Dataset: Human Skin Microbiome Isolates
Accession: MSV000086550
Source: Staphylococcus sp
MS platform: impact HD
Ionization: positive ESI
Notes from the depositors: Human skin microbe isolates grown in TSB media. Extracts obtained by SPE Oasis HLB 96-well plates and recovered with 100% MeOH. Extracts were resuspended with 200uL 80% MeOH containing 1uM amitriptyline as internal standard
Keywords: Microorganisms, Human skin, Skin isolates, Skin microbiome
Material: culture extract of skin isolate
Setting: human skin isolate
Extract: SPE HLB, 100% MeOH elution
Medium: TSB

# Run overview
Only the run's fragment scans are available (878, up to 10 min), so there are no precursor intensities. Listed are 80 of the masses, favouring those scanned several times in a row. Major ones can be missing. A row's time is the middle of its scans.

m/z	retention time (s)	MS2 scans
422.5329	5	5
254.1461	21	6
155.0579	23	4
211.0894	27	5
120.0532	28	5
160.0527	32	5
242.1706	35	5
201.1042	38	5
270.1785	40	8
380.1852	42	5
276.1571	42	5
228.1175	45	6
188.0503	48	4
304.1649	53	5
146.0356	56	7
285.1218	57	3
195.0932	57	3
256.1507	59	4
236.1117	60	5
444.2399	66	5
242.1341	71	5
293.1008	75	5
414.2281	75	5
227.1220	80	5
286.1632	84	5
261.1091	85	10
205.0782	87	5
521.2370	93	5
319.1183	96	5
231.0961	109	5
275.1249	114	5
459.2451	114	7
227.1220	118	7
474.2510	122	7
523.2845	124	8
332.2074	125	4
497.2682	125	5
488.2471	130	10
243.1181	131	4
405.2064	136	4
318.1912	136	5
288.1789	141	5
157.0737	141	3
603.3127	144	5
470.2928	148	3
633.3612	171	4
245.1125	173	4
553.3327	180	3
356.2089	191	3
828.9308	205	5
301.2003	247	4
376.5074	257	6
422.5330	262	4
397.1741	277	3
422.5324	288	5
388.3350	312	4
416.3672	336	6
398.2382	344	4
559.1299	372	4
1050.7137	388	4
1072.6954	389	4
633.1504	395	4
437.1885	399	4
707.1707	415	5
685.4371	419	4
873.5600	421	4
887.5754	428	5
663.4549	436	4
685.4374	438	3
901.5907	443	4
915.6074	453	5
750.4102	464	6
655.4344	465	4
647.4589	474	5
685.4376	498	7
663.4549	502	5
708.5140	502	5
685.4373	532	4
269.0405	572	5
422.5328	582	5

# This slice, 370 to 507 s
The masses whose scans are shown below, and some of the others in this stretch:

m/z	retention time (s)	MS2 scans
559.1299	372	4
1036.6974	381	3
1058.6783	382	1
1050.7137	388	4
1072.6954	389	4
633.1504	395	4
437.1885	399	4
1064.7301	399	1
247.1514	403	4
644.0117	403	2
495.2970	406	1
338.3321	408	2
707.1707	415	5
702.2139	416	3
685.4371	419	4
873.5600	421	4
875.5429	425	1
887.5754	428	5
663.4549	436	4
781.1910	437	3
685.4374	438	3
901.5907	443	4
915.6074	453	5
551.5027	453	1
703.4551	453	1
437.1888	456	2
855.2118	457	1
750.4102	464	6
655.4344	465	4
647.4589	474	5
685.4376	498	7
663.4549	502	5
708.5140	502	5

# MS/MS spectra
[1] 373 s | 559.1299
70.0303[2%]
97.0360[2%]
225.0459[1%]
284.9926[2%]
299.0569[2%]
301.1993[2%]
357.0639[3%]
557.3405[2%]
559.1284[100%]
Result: Best ion formula, uncertain: C26H25ClN6NaO3S+. A better scan would help confirm this. Confidence 0.69.
Ranked candidates for C26H25ClN6O3S [M+Na]+: N#CCCN(C1CCCC1)S(=O)(=O)c1ccc(Nc2ncc3c(n2)-c2ccc(Cl)cc2NC(=O)C3)cc1 (0.08); [C-]#[N+]CCN(C1CCCC1)S(=O)(=O)c1ccc(Nc2ncc3c(n2)-c2ccc(Cl)cc2NC(=O)C3)cc1 (0.03); none of these (0.89)

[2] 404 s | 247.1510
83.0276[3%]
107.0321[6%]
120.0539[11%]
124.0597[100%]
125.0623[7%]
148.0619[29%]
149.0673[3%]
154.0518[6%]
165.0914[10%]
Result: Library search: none. Formula: undetermined.

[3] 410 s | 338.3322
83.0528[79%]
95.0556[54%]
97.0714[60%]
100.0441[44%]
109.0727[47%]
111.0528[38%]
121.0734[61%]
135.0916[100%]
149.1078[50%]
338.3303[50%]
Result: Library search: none. Formula: undetermined. Fragments with one fitting formula: 135.0916 C8H11N2+.

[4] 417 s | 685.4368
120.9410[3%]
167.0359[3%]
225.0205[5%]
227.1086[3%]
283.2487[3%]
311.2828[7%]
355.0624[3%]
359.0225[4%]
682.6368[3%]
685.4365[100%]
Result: Composition C42H63NaO4P+; not identified further. Another ion of the same compound would help confirm this.

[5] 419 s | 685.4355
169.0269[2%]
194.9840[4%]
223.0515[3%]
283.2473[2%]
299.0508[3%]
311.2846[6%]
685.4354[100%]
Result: Likely formula C42H63O4P ([M+Na]+, ion C42H63NaO4P+). Another ion of the same compound would help confirm this. Confidence 0.74.

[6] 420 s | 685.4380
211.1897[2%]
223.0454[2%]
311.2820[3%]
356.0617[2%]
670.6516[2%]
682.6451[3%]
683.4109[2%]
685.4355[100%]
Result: Composition C42H63NaO4P+; not identified further. Another ion of the same compound would help confirm this.

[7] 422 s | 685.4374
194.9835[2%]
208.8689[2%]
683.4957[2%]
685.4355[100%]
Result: Composition C42H63NaO4P+; not identified further. Another ion of the same compound would help confirm this.

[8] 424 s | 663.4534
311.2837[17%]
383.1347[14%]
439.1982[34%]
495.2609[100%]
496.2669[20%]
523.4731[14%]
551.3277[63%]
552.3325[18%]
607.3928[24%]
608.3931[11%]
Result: Composition C42H64O4P+; not identified further. A better scan would help confirm this. Some main peaks are unassigned, so the spectrum may be mixed.

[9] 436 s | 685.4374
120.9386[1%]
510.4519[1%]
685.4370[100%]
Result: Best ion formula, uncertain: C37H67O7P2+. A better scan would help confirm this.

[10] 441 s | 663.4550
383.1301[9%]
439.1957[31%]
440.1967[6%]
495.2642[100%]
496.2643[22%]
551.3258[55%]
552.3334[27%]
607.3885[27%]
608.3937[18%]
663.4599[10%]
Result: Likely Tris(2,4-di-tert-butylphenyl)phosphate, CC(C)(C)c1ccc(OP(=O)(Oc2ccc(C(C)(C)C)cc2C(C)(C)C)Oc2ccc(C(C)(C)C)cc2C(C)(C)C)c(C(C)(C)C)c1 (C42H63O4P, [M+H]+).

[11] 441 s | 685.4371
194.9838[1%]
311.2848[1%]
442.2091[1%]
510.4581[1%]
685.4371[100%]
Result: Appears at about the same time as scan 10, and the two masses fit one molecule, C42H63O4P, as [M+H]+ there and [M+Na]+ here. Without that clue: Best ion formula, uncertain: C37H67O7P2+. A better scan would help confirm this.

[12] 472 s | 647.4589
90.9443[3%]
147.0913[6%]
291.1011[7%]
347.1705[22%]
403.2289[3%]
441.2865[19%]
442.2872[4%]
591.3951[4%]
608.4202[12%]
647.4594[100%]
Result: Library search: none. Formula: undetermined. Mass differences fit C4H8 to 591.3951. Fragments with one fitting formula: 147.0913 C9H11N2+.

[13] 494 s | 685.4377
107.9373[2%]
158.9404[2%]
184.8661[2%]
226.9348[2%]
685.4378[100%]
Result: Composition C42H63NaO4P+; not identified further. Another ion of the same compound would help confirm this.

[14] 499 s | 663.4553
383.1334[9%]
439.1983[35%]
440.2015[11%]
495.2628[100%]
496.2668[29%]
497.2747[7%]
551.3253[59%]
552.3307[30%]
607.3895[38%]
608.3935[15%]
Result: Composition C42H64O4P+; not identified further. A better scan would help confirm this.

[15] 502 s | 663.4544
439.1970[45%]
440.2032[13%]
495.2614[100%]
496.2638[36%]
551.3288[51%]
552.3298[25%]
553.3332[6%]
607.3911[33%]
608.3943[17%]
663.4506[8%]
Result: Composition C42H64O4P+; not identified further. A better scan would help confirm this.

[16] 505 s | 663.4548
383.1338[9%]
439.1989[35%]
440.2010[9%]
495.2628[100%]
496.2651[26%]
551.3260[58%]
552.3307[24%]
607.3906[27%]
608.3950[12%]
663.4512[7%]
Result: Composition C42H64O4P+; not identified further. A better scan would help confirm this.

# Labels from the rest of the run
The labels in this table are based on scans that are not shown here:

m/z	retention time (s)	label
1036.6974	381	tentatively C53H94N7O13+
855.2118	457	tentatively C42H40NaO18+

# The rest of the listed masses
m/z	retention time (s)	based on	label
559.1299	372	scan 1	tentatively C26H25ClN6NaO3S+
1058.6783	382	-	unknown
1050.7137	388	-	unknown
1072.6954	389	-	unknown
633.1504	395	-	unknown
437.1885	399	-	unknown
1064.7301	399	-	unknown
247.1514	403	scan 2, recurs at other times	unknown (perhaps background, or a peak's tail)
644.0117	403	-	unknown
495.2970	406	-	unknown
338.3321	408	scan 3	unknown
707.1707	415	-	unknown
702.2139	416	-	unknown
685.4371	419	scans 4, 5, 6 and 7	probably C42H63O4P [M+Na]+
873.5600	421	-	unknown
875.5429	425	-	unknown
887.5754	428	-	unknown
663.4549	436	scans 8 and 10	likely Tris(2,4-di-tert-butylphenyl)phosphate, C42H63O4P [M+H]+, usually a lab contaminant
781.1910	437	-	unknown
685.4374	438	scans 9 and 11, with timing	tentatively C37H67O7P2+, though it may just be [M+Na]+ of the molecule that gives 663.4549 (likely Tris(2,4-di-tert-butylphenyl)phosphate), usually a lab contaminant
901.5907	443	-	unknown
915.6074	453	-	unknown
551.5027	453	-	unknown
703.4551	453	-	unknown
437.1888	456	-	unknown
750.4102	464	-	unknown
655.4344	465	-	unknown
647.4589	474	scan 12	unknown
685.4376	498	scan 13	probably C42H63NaO4P+
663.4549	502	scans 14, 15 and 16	probably C42H64O4P+
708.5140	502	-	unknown